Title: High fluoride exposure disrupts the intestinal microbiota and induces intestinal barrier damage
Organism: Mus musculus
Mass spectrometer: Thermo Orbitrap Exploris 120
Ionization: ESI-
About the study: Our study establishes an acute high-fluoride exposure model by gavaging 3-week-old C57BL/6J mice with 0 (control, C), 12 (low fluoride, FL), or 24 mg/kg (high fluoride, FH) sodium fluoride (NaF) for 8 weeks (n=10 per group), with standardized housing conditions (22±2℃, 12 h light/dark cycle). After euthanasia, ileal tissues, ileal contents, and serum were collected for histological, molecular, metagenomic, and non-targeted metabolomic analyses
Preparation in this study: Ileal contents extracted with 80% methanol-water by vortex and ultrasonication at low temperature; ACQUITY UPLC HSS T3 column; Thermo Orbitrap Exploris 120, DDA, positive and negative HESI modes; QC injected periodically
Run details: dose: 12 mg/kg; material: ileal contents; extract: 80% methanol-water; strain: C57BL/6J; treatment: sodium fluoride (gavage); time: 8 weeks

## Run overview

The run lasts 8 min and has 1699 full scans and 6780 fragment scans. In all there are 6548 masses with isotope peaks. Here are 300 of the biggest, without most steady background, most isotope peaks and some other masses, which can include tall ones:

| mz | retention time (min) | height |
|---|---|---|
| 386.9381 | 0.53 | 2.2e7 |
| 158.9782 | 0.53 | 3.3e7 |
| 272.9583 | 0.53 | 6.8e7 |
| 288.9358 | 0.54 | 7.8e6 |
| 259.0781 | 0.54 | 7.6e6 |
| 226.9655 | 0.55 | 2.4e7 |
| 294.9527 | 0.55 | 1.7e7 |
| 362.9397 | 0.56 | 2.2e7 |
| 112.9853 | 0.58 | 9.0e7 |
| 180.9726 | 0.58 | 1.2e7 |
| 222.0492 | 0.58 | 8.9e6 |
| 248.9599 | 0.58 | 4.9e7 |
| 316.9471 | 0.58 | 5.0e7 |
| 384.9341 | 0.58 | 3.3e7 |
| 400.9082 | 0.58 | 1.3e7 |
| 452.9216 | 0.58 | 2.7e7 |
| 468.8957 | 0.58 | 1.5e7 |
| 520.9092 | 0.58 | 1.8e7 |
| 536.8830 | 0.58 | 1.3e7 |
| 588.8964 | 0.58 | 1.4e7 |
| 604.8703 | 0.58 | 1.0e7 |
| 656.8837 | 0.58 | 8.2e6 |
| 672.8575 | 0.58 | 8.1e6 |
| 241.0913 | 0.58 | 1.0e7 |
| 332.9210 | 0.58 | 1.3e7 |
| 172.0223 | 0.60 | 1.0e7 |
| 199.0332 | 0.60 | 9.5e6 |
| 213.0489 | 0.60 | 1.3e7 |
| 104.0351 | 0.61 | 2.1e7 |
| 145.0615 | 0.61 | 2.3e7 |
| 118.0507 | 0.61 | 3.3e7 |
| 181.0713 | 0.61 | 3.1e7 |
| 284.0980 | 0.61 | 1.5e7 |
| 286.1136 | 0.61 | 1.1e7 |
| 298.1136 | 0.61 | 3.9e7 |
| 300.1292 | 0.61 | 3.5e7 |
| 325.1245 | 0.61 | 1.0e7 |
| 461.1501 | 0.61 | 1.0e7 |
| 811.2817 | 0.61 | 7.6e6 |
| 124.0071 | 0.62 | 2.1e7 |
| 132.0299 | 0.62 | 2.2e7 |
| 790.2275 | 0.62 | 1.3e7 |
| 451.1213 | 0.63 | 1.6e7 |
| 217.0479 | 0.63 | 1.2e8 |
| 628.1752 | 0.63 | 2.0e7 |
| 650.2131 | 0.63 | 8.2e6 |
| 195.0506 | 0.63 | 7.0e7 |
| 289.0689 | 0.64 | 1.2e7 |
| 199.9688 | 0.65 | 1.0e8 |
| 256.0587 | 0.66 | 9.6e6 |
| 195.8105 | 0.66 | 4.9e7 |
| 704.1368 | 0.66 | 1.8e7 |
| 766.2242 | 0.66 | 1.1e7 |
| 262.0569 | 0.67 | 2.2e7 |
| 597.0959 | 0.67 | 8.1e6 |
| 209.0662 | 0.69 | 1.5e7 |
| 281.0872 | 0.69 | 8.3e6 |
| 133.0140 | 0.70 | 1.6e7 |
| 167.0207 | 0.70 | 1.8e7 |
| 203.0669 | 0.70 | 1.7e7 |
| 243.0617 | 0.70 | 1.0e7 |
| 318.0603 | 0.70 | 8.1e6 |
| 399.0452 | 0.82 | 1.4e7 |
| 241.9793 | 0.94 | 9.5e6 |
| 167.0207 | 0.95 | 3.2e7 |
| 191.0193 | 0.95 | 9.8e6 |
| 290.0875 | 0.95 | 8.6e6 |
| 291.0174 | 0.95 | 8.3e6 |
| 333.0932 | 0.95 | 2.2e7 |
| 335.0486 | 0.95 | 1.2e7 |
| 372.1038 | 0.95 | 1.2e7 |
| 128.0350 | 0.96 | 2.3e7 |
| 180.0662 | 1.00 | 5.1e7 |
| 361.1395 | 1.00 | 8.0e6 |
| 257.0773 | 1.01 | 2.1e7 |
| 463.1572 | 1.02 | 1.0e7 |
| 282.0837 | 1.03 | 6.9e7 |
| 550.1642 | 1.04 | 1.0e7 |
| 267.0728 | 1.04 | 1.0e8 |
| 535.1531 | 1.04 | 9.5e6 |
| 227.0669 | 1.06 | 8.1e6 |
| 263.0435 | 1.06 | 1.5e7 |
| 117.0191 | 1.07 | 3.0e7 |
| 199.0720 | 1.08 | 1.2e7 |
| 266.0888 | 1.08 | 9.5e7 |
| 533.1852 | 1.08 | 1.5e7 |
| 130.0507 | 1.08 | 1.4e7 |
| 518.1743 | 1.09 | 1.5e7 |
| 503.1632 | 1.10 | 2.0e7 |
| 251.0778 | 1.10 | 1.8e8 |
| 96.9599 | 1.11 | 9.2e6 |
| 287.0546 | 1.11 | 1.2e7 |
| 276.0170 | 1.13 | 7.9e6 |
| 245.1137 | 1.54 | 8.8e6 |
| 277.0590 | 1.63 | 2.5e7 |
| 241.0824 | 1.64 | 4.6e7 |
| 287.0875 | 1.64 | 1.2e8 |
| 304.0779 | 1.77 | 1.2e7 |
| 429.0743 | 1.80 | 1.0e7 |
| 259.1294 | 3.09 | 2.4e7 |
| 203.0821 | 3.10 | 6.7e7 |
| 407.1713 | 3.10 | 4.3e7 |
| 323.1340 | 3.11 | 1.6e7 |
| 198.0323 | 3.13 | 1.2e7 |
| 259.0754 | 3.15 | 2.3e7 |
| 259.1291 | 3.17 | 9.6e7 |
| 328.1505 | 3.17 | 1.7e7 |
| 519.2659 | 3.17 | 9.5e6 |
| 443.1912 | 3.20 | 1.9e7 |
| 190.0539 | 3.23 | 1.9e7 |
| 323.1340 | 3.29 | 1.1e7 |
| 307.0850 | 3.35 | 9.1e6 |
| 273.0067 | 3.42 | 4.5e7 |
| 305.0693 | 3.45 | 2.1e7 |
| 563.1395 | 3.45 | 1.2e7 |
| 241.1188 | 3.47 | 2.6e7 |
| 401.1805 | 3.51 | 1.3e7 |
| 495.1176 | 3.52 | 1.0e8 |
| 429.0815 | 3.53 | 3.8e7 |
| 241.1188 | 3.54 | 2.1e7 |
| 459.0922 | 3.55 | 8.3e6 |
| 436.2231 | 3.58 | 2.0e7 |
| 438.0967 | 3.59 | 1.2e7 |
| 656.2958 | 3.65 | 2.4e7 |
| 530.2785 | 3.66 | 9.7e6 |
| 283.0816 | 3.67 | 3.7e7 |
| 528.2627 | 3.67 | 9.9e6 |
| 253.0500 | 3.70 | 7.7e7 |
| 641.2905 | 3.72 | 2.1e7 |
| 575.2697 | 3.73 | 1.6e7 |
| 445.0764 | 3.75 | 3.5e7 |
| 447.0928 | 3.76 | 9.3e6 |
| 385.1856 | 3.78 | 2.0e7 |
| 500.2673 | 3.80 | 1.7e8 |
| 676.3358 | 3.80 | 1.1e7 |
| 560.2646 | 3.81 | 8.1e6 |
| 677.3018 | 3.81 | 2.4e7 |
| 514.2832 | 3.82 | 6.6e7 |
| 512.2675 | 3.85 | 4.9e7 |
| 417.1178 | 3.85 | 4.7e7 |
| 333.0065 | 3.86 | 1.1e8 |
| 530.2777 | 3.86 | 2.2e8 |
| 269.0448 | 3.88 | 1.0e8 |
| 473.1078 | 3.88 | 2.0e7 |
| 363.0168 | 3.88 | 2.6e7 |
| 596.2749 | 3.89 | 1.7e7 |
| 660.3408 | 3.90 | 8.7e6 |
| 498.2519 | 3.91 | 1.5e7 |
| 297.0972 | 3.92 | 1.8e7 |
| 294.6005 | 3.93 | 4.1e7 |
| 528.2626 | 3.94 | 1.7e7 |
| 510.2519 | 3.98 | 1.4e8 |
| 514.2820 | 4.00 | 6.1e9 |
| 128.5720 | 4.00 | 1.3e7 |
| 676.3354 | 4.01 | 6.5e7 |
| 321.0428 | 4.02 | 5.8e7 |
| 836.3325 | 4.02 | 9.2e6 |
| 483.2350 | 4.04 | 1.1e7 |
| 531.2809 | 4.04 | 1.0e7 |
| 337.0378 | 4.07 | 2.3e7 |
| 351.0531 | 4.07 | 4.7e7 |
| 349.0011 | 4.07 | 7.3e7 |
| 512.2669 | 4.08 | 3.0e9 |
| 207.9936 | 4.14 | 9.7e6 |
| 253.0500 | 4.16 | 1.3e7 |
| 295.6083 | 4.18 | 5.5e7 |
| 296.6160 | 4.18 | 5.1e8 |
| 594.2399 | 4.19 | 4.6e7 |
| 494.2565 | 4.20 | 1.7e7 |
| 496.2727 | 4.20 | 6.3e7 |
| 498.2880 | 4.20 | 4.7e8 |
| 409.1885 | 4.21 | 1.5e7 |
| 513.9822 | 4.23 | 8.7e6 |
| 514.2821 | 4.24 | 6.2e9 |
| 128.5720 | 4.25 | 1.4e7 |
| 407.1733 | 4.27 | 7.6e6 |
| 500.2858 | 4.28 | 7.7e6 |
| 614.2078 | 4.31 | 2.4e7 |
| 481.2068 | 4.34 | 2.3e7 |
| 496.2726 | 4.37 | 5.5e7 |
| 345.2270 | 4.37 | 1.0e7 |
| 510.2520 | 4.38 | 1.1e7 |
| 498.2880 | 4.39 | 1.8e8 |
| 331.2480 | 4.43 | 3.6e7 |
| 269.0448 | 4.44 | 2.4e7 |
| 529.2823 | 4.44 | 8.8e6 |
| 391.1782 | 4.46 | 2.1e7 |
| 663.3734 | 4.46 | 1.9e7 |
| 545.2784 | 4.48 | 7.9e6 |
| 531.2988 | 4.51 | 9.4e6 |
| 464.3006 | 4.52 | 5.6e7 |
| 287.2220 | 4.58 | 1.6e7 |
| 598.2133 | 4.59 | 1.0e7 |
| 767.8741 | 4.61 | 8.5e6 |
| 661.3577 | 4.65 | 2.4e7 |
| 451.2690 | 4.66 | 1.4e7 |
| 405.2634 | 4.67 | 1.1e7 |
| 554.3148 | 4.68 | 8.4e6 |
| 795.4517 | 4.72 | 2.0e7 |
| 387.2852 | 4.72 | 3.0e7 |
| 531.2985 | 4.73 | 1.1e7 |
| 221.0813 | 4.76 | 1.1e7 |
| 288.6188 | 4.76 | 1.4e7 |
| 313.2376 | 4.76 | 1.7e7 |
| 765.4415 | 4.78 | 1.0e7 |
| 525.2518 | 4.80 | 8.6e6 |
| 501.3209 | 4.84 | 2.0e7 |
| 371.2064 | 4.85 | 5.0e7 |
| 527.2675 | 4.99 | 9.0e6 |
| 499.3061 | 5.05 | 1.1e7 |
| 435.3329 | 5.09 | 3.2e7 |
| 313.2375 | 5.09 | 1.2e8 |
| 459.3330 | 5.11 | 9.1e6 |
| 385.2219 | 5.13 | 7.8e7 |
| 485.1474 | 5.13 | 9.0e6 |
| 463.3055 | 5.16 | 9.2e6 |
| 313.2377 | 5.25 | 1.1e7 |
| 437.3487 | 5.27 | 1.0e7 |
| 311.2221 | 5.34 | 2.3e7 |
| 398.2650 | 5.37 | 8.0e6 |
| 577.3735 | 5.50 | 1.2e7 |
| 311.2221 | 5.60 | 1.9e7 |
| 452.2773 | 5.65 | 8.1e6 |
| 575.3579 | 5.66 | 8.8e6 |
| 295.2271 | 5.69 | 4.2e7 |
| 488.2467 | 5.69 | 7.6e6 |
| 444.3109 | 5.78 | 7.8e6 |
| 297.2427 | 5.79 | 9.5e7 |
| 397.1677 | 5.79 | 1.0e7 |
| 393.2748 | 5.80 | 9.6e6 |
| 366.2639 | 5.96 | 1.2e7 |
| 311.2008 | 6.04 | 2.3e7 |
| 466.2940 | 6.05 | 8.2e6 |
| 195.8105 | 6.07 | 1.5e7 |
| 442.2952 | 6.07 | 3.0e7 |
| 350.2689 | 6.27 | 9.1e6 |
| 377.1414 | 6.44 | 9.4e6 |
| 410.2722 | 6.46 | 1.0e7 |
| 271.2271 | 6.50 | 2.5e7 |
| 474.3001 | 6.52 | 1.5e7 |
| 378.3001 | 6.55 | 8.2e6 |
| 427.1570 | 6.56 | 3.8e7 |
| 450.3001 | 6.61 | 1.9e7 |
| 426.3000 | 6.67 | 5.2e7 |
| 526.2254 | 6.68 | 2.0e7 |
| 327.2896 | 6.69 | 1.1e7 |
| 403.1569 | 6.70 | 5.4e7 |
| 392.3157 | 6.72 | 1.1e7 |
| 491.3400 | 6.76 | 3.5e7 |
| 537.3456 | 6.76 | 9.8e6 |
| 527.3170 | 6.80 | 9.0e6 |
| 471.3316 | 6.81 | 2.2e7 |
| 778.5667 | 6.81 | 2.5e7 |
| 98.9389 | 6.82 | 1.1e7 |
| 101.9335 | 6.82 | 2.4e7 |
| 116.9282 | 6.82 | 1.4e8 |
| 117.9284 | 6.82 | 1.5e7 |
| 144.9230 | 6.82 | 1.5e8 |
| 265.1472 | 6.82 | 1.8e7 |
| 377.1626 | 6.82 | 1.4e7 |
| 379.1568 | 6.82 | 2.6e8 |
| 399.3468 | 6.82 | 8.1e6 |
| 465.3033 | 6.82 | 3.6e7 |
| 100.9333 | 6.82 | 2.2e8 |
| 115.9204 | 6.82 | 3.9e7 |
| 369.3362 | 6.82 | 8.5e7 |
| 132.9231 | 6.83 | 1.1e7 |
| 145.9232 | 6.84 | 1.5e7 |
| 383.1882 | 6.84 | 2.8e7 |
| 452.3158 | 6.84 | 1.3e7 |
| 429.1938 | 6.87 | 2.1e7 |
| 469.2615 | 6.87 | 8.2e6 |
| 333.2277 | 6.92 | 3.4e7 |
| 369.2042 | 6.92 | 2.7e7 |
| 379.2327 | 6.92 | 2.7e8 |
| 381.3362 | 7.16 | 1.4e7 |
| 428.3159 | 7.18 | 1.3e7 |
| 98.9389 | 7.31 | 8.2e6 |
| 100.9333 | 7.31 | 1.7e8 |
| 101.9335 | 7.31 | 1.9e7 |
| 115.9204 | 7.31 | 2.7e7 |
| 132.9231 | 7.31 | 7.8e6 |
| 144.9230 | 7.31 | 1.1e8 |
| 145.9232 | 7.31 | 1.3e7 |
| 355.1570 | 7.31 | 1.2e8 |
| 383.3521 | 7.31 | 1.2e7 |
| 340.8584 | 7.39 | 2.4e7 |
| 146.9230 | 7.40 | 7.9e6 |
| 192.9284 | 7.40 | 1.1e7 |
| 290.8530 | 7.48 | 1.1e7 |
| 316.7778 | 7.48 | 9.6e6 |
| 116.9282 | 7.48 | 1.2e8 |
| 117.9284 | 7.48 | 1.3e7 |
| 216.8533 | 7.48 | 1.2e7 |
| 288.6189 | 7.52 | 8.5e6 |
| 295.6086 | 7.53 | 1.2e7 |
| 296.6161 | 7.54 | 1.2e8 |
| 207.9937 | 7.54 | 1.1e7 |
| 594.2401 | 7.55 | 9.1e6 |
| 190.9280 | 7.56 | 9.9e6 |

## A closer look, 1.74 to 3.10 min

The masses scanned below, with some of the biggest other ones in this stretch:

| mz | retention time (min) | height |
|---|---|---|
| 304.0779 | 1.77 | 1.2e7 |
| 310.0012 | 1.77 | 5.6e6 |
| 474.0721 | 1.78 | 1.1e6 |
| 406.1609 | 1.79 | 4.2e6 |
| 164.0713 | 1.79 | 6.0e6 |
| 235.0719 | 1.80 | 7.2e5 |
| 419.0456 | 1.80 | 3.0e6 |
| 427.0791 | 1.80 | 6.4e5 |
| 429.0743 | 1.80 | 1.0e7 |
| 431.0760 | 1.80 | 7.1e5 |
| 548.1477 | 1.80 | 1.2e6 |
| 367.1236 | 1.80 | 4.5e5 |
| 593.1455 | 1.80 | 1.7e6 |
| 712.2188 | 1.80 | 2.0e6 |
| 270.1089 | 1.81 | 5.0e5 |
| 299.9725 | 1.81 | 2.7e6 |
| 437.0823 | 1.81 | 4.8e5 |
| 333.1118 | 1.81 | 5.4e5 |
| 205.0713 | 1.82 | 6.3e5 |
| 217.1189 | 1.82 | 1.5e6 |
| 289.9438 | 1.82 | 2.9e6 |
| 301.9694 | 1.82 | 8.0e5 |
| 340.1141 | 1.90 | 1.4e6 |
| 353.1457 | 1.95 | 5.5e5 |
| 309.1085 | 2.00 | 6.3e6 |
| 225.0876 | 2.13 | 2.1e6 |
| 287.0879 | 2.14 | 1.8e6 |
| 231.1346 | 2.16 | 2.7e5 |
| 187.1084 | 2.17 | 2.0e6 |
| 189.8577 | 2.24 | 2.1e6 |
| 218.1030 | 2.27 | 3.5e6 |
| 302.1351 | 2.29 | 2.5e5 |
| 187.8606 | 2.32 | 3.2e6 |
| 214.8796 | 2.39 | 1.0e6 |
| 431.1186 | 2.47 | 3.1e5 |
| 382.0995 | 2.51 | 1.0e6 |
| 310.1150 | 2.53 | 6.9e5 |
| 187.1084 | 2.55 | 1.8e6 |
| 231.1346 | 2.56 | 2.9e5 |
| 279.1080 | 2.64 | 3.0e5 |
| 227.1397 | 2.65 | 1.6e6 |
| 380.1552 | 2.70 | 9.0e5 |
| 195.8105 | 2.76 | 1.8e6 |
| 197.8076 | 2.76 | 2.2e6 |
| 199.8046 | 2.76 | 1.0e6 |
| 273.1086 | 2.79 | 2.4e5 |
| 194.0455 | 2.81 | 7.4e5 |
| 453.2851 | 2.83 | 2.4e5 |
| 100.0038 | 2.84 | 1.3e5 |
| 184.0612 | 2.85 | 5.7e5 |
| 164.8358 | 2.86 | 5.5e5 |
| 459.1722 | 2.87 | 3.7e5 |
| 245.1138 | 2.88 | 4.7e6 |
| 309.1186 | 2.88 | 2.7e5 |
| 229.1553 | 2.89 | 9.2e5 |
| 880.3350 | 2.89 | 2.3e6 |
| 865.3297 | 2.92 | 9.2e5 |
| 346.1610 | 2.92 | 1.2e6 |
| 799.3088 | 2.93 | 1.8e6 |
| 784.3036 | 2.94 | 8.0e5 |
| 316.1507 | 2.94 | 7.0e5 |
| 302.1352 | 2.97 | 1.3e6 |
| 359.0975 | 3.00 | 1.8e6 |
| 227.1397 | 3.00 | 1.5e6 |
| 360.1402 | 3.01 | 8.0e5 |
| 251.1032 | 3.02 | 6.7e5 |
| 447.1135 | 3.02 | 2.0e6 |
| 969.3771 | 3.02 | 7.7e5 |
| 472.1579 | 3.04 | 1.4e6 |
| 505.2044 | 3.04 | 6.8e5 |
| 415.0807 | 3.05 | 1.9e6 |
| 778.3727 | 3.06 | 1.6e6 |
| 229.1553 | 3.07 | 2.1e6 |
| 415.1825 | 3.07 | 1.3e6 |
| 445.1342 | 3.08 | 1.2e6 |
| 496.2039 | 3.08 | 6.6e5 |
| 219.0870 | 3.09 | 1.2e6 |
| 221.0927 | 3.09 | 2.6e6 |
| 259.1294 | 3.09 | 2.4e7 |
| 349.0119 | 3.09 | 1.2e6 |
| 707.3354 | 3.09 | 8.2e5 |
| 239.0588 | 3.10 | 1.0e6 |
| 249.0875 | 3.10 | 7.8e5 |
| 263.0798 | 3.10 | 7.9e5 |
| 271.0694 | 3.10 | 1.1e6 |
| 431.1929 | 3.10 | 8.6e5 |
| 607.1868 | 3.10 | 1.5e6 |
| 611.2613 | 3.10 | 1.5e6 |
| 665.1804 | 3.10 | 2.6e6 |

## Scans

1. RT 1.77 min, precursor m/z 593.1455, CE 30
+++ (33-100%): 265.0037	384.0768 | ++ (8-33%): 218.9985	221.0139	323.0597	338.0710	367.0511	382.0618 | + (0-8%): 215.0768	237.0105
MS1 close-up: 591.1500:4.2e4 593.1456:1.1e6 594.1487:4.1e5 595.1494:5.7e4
Formula only (level 4): ion C23H28ClF2N4O10-; adduct uncertain.
Peak formulas, by exact mass: 382.0618 C13H15ClF2N3O6-; 367.0511 C13H14ClF2N2O6-; 218.9985 C4H6ClF2N2O4-

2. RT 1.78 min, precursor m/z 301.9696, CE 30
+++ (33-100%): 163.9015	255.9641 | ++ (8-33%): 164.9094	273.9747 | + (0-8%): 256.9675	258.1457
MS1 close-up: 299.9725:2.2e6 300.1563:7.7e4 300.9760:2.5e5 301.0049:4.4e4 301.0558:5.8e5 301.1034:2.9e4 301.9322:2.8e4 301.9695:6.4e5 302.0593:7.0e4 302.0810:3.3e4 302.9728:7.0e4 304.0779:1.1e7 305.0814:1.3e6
Reads as inorganic or metal-containing ion.

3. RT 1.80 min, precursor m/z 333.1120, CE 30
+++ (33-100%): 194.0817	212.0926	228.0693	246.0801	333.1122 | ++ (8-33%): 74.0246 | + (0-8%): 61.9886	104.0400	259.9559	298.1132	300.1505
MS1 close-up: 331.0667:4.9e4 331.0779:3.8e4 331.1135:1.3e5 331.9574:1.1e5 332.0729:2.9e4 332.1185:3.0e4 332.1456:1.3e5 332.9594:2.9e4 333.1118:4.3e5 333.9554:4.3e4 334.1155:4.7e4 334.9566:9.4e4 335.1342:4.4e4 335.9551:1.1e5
Ion C13H21N2O6S-, likely [M-H]- of C13H22N2O6S; structure open.
Peak formulas, by exact mass: 333.1122 precursor; 246.0801 C10H16NO4S-; 228.0693 C10H14NO3S-; 212.0926 C10H14NO4-; 194.0817 C10H12NO3-; 74.0246 C2H4NO2-

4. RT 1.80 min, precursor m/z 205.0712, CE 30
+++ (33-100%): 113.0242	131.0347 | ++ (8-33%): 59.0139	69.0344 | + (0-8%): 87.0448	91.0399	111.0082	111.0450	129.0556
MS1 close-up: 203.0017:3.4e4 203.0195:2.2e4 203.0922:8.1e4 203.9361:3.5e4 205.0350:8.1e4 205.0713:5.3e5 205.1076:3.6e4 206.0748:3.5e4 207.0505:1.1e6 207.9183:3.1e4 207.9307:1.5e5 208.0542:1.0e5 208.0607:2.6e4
Composition C8H13O6-; not identified further.
Peak formulas, by exact mass: 131.0347 C5H7O4-; 129.0556 C6H9O3-; 113.0242 C5H5O3-; 91.0399 C3H7O3-; 87.0448 C4H7O2-; 69.0344 C4H5O-; 59.0139 C2H3O2-

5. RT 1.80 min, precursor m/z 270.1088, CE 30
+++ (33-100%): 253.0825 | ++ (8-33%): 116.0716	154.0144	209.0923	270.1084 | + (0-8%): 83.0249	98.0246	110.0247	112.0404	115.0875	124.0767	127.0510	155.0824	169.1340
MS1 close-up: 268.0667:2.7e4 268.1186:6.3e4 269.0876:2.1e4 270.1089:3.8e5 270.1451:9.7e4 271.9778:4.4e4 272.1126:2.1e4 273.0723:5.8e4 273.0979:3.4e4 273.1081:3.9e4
Tentative composition C11H16N3O5-.
Peak formulas, by exact mass: 270.1084 precursor; 253.0825 C11H13N2O5-; 209.0923 C10H13N2O3-; 155.0824 C7H11N2O2-; 154.0144 C6H4NO4-; 127.0510 C5H7N2O2-; 124.0767 C7H10NO-; 116.0716 C5H10NO2-; 115.0875 C5H11N2O-; 110.0247 C5H4NO2-; 98.0246 C4H4NO2-; 83.0249 C3H3N2O-

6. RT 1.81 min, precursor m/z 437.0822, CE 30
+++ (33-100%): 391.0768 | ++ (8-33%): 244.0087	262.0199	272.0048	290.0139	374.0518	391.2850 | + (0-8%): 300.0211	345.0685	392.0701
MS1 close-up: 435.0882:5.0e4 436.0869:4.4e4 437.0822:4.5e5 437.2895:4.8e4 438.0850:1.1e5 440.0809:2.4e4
Precursor ion composition C18H17N2O11-; no structure assigned.
Peak formulas, by exact mass: 391.0768 C17H15N2O9-; 374.0518 C17H12NO9-; 290.0139 C9H8NO10-; 272.0048 C9H6NO9-; 262.0199 C8H8NO9-; 244.0087 C8H6NO8-

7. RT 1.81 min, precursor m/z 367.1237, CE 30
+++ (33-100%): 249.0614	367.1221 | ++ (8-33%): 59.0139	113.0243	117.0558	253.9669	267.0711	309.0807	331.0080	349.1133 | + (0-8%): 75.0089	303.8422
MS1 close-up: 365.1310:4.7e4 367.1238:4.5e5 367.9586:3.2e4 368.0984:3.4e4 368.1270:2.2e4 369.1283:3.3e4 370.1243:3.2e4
Composition C14H23O11-; not identified further.
Peak formulas, by exact mass: 367.1221 precursor; 349.1133 C14H21O10-; 267.0711 C9H15O9-; 249.0614 C9H13O8-; 117.0558 C5H9O3-; 113.0243 C5H5O3-; 75.0089 C2H3O3-; 59.0139 C2H3O2-

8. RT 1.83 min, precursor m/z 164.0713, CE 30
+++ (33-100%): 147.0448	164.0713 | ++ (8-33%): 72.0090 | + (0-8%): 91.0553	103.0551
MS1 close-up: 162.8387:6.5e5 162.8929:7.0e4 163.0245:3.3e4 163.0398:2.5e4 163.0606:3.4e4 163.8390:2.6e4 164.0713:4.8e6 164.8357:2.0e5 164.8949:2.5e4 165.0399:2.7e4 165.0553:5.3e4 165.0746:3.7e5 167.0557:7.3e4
Composition C9H10NO2-; not identified further. Likely class: Carboxylic acids and derivatives. May be an in-source fragment.
Peak formulas, by exact mass: 164.0713 precursor; 147.0448 C9H7O2-; 72.0090 C2H2NO2-

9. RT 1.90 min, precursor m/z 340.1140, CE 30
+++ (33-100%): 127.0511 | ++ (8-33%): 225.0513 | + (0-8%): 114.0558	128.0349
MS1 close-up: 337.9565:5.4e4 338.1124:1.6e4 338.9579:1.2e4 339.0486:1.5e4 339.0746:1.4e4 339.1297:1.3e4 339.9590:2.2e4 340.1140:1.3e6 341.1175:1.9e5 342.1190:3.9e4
Ion C14H18N3O7-, likely [M-H]- of C14H19N3O7; structure open.
Peak formulas, by exact mass: 225.0513 C9H9N2O5-; 127.0511 C5H7N2O2-; 114.0558 C5H8NO2-
Ranked candidates for C14H19N3O7 [M-H]-: O=C(O)CC(NC(=O)C1CCC(=O)N1)C(=O)N1CCCC1C(=O)O (in silico) (23%); something else (77%)

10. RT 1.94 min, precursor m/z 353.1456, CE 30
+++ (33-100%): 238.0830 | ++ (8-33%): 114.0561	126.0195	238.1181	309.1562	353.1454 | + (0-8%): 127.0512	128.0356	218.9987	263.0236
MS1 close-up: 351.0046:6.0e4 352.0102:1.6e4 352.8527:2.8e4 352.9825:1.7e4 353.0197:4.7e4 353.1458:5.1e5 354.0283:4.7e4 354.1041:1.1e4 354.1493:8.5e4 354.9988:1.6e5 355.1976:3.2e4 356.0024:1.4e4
Composition C15H21N4O6-; not identified further.
Peak formulas, by exact mass: 353.1454 precursor; 309.1562 C14H21N4O4-; 238.0830 C10H12N3O4-; 128.0356 C5H6NO3-; 126.0195 C5H4NO3-; 114.0561 C5H8NO2-

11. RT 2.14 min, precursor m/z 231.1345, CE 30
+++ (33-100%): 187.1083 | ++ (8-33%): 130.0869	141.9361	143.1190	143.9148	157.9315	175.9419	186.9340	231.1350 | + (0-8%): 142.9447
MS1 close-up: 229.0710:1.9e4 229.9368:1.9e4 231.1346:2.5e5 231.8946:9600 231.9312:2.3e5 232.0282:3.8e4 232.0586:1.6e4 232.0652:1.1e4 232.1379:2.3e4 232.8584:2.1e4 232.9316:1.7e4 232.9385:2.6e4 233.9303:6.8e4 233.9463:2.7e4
Ion C10H19N2O4-, likely [M-H]- of C10H20N2O4; structure open.
Peak formulas, by exact mass: 231.1350 precursor; 187.1083 C8H15N2O3-; 143.1190 C7H15N2O-; 130.0869 C6H12NO2-
Ranked candidates for C10H20N2O4 [M-H]-: Threonylleucine, CC(C)CC(NC(=O)C(N)C(C)O)C(=O)O (24%); Thr-Ile, CCC(C)C(NC(=O)C(N)C(C)O)C(=O)O (13%); something else (63%)

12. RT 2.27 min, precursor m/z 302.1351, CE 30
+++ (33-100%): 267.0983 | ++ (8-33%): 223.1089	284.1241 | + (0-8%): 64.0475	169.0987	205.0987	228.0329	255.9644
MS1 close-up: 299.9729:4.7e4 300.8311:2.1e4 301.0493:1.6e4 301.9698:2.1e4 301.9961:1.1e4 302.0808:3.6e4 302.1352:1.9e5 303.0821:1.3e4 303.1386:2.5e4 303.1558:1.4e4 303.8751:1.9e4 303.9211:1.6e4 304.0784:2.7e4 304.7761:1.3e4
Ion C12H20N3O6-, likely [M-H]- of C12H21N3O6; structure open.
Peak formulas, by exact mass: 284.1241 C12H18N3O5-; 267.0983 C12H15N2O5-; 223.1089 C11H15N2O3-; 205.0987 C11H13N2O2-; 169.0987 C8H13N2O2-
Ranked candidates for C12H21N3O6 [M-H]-: Asp-Gly-Leu, CC(C)CC(NC(=O)CNC(=O)C(N)CC(=O)O)C(=O)O (18%); Asp-Gly-Ile, CCC(C)C(NC(=O)CNC(=O)C(N)CC(=O)O)C(=O)O (8%); something else (74%)

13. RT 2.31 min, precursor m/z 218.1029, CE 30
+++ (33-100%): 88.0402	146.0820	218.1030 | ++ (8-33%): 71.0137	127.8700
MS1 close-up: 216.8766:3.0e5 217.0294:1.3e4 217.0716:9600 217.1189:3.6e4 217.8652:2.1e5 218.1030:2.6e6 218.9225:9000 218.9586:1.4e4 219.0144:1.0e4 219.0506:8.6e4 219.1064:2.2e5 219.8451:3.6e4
Best structure, with high confidence: pantothenic acid, CC(C)(CO)C(O)C(=O)NCCC(=O)O (C9H17NO5, [M-H]-).
Peak formulas, by exact mass: 218.1030 precursor; 146.0820 C6H12NO3- from *NC(=O)C(O)C(C)(C)CO; 88.0402 C3H6NO2-; 71.0137 C3H3O2-
Ranked candidates for C9H17NO5 [M-H]-: pantothenic acid, CC(C)(CO)C(O)C(=O)NCCC(=O)O (97%); something else (3%)

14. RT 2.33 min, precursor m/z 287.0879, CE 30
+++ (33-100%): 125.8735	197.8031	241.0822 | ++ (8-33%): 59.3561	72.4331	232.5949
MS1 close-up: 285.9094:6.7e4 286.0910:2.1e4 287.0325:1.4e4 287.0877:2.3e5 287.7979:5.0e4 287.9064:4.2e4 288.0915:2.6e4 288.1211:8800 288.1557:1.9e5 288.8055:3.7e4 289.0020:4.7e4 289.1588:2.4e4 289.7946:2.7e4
Tentative composition C11H15N2O7-. Some main peaks are unassigned, so the spectrum may be mixed.

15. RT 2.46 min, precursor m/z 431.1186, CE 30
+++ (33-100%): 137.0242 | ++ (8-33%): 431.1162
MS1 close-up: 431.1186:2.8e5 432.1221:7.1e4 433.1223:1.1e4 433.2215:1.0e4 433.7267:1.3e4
Ion C18H23O12-, likely [M-H]- of C18H24O12; structure open.
Peak formulas, by exact mass: 431.1162 precursor; 137.0242 C7H5O3-
Ranked candidates for C18H24O12 [M-H]-: O=C(O)c1ccc(OC2OC(CO)C(O)C(O)C2OC2OCC(O)(CO)C2O)cc1 (in silico) (15%); O=C(O)c1ccc(OC2OC(COC3OCC(O)(CO)C3O)C(O)C(O)C2O)cc1 (6%); Apiosylglucosyl 4-hydroxybenzoate, O=C(OC1OC(COC2OCC(O)(CO)C2O)C(O)C(O)C1O)c1ccc(O)cc1 (5%); O=C(OC1OC(CO)C(O)C(O)C1OC1OCC(O)(CO)C1O)c1ccc(O)cc1 (in silico) (3%); something else (71%)

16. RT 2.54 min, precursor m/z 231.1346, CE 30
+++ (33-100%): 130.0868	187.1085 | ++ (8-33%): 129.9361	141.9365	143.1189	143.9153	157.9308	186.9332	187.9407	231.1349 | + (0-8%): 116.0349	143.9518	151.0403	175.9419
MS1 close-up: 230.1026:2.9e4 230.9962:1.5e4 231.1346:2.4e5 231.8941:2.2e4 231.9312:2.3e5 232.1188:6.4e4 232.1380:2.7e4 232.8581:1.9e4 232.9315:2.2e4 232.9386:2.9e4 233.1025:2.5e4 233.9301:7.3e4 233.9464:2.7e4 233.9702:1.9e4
Ion C10H19N2O4-, likely [M-H]- of C10H20N2O4; structure open.
Peak formulas, by exact mass: 231.1349 precursor; 187.1085 C8H15N2O3-; 143.1189 C7H15N2O-; 130.0868 C6H12NO2-; 116.0349 C4H6NO3-
Ranked candidates for C10H20N2O4 [M-H]-: Threonylleucine, CC(C)CC(NC(=O)C(N)C(C)O)C(=O)O (24%); Thr-Ile, CCC(C)C(NC(=O)C(N)C(C)O)C(=O)O (13%); something else (63%)

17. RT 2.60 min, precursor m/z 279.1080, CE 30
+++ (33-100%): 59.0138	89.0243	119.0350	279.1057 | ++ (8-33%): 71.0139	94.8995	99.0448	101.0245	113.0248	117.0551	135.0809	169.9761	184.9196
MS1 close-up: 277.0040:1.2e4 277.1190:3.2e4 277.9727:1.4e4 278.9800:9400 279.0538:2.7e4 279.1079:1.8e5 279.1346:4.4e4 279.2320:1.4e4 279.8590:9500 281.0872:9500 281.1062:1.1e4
Composition C11H19O8-; not identified further.
Peak formulas, by exact mass: 279.1057 precursor; 135.0809 C9H11O-; 119.0350 C4H7O4-; 117.0551 C5H9O3-; 113.0248 C5H5O3-; 101.0245 C4H5O3-; 99.0448 C5H7O2-; 89.0243 C3H5O3-; 71.0139 C3H3O2-; 59.0138 C2H3O2-

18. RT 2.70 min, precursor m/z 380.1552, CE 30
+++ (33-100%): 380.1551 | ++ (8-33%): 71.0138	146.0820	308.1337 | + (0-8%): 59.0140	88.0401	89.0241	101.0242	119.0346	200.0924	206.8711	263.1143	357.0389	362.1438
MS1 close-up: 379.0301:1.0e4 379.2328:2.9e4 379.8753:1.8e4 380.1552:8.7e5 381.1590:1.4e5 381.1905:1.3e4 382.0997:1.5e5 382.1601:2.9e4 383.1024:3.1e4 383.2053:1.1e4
Composition C15H26NO10-; not identified further.
Peak formulas, by exact mass: 380.1551 precursor; 308.1337 C12H22NO8-; 200.0924 C9H14NO4-; 146.0820 C6H12NO3-; 119.0346 C4H7O4-; 101.0242 C4H5O3-; 89.0241 C3H5O3-; 88.0401 C3H6NO2-; 71.0138 C3H3O2-; 59.0140 C2H3O2-

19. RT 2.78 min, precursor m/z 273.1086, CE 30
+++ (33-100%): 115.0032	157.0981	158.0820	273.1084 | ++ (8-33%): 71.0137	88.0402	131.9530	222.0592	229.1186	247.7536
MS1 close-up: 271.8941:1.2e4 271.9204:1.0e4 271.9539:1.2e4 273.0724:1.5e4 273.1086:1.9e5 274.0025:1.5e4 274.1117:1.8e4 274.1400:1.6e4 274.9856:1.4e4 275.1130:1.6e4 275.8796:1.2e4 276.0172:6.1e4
Composition C11H17N2O6-; not identified further.
Peak formulas, by exact mass: 273.1084 precursor; 229.1186 C10H17N2O4-; 158.0820 C7H12NO3-; 157.0981 C7H13N2O2-; 115.0032 C4H3O4-; 88.0402 C3H6NO2-; 71.0137 C3H3O2-

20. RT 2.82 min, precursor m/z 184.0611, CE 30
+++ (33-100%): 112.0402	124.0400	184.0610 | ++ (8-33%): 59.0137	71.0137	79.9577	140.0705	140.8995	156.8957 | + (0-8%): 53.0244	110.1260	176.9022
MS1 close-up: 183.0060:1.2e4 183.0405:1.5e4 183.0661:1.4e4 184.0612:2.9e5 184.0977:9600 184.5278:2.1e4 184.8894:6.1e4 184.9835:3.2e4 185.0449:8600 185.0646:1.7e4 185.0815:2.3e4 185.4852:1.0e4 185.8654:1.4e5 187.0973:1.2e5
Composition C8H10NO4-; not identified further. This scan alone may not settle the call.
Peak formulas, by exact mass: 184.0610 precursor; 140.0705 C7H10NO2-; 124.0400 C6H6NO2-; 112.0402 C5H6NO2-; 71.0137 C3H3O2-; 59.0137 C2H3O2-

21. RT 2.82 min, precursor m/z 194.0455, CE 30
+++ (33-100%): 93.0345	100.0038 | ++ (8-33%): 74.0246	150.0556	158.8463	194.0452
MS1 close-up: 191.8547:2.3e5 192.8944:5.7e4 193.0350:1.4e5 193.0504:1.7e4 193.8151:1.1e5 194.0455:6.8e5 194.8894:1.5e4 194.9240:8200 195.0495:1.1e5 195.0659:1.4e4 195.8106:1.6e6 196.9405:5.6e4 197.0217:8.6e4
Composition C9H8NO4-; not identified further. Likely class: Carboxylic acids and derivatives.
Peak formulas, by exact mass: 194.0452 precursor; 150.0556 C8H8NO2-; 100.0038 C3H2NO3-; 93.0345 C6H5O-; 74.0246 C2H4NO2-

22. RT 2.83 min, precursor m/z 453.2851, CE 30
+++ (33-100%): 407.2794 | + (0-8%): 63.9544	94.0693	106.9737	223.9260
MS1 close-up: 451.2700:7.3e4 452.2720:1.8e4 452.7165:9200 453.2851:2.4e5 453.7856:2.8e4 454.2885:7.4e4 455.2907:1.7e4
Composition C25H41O7-; not identified further.
Peak formulas, by exact mass: 407.2794 C24H39O5-

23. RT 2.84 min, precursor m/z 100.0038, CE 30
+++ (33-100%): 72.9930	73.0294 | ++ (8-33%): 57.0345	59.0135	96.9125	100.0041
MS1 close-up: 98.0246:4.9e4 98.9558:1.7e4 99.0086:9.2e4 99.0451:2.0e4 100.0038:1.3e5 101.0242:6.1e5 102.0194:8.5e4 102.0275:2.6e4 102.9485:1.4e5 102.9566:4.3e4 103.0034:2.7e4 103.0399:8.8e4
Ion C3H2NO3-, likely [M-H]- of C3H3NO3; structure open.

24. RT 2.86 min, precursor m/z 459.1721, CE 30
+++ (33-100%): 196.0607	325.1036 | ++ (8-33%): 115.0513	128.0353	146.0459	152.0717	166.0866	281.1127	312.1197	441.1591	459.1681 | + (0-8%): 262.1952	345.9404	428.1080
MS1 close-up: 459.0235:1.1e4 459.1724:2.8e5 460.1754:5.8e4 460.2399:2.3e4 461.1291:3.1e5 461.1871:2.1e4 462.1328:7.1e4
Ion C18H27N4O10-, likely [M-H]- of C18H28N4O10; structure open. Likely class: Polypeptides.
Peak formulas, by exact mass: 459.1681 precursor; 325.1036 C14H17N2O7-; 312.1197 C13H18N3O6-; 196.0607 C9H10NO4-; 166.0866 C9H12NO2-; 152.0717 C8H10NO2-; 146.0459 C5H8NO4-; 128.0353 C5H6NO3-; 115.0513 C4H7N2O2-
Ranked candidates for C18H28N4O10 [M-H]-: CC(=O)NCC(=O)NC(CC(=O)O)C(=O)NC(C(=O)NC(CCC(=O)O)C(=O)O)C(C)C (44%); something else (56%)

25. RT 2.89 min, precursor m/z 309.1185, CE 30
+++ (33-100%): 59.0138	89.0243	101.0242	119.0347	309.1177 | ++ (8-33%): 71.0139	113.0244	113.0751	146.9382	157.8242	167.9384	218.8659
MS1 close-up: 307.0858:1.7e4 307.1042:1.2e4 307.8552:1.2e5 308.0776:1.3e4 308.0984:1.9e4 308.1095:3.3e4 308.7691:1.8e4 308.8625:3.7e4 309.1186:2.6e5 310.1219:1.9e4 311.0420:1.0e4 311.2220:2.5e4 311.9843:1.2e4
Composition C12H21O9-; not identified further.
Peak formulas, by exact mass: 309.1177 precursor; 119.0347 C4H7O4-; 113.0244 C5H5O3-; 101.0242 C4H5O3-; 89.0243 C3H5O3-; 71.0139 C3H3O2-; 59.0138 C2H3O2-

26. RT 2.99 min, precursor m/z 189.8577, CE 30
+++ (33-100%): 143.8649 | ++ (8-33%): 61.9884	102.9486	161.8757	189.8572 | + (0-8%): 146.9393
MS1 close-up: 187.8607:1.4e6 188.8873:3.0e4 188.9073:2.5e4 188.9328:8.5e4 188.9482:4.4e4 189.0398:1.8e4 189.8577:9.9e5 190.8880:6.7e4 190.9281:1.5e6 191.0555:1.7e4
Reads as inorganic or metal-containing ion. This scan alone may not settle the call.

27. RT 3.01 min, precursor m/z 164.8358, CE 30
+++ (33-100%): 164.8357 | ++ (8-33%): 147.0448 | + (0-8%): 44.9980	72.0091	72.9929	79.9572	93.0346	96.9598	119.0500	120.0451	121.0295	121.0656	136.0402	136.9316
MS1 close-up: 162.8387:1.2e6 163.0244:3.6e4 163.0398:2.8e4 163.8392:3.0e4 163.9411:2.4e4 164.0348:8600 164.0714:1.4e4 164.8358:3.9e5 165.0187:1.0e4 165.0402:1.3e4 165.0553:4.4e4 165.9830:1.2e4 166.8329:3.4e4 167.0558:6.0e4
Unassigned.

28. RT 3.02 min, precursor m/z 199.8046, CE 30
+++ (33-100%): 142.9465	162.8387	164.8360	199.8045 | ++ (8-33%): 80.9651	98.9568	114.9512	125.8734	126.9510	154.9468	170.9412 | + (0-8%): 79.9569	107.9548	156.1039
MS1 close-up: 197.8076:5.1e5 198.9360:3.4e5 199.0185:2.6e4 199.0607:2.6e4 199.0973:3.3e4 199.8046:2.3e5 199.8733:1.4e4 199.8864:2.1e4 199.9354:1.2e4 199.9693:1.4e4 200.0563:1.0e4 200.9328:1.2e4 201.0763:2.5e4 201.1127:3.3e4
Reads as inorganic or metal-containing ion.

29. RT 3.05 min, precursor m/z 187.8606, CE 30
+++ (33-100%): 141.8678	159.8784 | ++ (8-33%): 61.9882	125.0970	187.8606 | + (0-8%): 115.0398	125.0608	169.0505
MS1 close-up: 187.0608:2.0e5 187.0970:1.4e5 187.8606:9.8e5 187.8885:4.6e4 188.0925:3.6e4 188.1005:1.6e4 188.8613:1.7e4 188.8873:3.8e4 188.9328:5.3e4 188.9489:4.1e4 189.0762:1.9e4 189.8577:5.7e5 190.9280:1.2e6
Reads as inorganic or metal-containing ion.

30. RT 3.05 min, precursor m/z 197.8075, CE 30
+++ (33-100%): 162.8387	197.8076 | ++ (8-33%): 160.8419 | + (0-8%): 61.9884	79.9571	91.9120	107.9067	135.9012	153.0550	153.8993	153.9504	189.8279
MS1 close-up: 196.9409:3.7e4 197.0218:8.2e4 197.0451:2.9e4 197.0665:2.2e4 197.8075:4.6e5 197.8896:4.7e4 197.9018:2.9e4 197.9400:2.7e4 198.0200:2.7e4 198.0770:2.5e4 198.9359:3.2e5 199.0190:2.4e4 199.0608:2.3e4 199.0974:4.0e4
Reads as inorganic or metal-containing ion.

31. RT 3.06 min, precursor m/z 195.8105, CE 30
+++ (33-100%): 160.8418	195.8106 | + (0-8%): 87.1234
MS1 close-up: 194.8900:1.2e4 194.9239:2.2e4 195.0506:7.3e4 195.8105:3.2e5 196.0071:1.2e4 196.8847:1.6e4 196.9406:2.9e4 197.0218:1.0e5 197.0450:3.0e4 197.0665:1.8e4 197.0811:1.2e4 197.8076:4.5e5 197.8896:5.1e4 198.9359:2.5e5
Reads as inorganic or metal-containing ion. This scan alone may not settle the call.

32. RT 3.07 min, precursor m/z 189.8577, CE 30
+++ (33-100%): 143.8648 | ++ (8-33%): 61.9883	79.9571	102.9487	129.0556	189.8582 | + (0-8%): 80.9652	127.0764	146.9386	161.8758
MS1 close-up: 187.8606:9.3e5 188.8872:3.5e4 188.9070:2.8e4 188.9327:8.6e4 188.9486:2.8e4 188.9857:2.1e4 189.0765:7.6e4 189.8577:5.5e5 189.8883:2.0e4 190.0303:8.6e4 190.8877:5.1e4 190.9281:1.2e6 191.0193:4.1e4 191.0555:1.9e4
Reads as inorganic or metal-containing ion.

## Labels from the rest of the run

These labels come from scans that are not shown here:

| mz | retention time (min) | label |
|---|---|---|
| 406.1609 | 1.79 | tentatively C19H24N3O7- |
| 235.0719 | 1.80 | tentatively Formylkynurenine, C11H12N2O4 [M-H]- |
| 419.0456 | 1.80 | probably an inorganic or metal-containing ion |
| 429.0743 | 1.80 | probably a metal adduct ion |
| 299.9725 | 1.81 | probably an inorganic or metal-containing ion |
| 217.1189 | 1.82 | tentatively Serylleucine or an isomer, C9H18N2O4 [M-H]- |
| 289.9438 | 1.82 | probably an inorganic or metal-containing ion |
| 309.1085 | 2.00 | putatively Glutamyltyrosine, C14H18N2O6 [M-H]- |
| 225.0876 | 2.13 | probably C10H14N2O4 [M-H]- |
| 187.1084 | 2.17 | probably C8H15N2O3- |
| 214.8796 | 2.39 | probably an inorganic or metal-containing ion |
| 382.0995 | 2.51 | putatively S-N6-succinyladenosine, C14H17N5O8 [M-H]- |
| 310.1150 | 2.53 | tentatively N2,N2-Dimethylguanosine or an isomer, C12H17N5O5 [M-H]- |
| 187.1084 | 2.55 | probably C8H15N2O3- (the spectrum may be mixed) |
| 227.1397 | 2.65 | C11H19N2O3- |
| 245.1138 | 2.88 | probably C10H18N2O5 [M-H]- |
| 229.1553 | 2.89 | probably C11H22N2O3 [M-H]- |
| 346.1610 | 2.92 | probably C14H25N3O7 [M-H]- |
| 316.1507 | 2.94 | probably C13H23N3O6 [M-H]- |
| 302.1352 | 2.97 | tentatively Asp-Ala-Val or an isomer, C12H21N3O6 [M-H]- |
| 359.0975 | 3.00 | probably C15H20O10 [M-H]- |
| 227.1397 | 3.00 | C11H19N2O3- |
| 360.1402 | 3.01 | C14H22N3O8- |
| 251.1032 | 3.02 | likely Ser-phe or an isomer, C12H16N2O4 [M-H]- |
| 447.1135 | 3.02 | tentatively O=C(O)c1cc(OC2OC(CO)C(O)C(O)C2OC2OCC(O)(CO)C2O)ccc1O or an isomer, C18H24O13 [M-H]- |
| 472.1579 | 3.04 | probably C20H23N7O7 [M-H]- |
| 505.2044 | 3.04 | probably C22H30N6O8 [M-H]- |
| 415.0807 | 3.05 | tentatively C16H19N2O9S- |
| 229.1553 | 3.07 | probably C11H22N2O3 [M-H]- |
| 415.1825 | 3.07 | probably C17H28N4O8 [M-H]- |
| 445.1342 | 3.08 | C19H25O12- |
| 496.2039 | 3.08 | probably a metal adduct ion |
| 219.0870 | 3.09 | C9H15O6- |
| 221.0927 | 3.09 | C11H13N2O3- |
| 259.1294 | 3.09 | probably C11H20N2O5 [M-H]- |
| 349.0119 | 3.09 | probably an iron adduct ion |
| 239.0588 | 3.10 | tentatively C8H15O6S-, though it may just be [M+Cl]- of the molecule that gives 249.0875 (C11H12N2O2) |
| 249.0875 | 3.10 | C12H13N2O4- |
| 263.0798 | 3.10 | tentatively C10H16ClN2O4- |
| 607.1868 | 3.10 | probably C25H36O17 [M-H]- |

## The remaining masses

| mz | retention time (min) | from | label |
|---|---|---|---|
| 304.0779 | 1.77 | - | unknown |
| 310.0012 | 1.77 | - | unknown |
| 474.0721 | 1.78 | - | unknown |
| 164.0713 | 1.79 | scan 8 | C9H10NO2- |
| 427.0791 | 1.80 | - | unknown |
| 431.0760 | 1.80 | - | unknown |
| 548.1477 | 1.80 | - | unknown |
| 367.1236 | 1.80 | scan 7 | C14H23O11- |
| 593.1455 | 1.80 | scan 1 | C23H28ClF2N4O10- |
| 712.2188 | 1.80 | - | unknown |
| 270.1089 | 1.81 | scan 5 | tentatively C11H16N3O5- |
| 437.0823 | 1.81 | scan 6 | C18H17N2O11- |
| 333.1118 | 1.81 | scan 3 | probably C13H22N2O6S [M-H]- |
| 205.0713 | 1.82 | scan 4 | C8H13O6- |
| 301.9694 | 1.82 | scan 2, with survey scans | probably an isotope peak of 299.9725 |
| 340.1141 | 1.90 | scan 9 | probably C14H19N3O7 [M-H]- |
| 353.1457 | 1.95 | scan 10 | C15H21N4O6- |
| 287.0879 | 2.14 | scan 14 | tentatively C11H15N2O7- (the spectrum may be mixed) |
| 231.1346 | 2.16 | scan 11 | probably C10H20N2O4 [M-H]- |
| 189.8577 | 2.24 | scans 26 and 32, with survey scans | probably an isotope peak of 187.8606 |
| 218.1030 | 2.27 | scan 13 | pantothenic acid, C9H17NO5 [M-H]- |
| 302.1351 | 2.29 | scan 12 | probably C12H21N3O6 [M-H]- |
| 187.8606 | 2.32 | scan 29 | probably an inorganic or metal-containing ion |
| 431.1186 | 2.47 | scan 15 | probably C18H24O12 [M-H]- |
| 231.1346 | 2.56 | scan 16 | probably C10H20N2O4 [M-H]- |
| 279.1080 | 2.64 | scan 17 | C11H19O8- |
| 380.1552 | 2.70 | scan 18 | C15H26NO10- |
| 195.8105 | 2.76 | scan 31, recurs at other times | probably an inorganic or metal-containing ion (perhaps background, or a peak's tail) |
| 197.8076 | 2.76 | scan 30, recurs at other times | probably an inorganic or metal-containing ion (perhaps background, or a peak's tail) |
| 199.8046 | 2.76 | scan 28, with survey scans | probably an isotope peak of 197.8076 |
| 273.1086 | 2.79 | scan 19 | C11H17N2O6- |
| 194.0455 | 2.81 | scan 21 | C9H8NO4- |
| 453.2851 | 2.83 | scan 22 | C25H41O7- |
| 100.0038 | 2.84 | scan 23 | probably C3H3NO3 [M-H]- |
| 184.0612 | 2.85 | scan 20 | probably C8H10NO4- |
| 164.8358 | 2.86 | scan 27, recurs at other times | unknown (perhaps background, or a peak's tail) |
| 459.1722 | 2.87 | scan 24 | probably C18H28N4O10 [M-H]- |
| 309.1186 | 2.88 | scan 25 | C12H21O9- |
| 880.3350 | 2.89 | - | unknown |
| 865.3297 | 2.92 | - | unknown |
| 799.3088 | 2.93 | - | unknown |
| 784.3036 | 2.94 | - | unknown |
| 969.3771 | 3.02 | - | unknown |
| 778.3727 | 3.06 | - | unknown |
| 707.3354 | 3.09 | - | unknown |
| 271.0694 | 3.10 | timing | probably [M-H+HCOONa]- of the molecule that gives 249.0875 (C11H12N2O2) |
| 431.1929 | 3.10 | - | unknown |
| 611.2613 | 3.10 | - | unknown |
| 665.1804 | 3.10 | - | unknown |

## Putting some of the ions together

- At 3.10 min, 2 masses probably come from one molecule, C11H12N2O2: 249.0875 [M+HCOO]- and 271.0694 [M-H+HCOONa]-.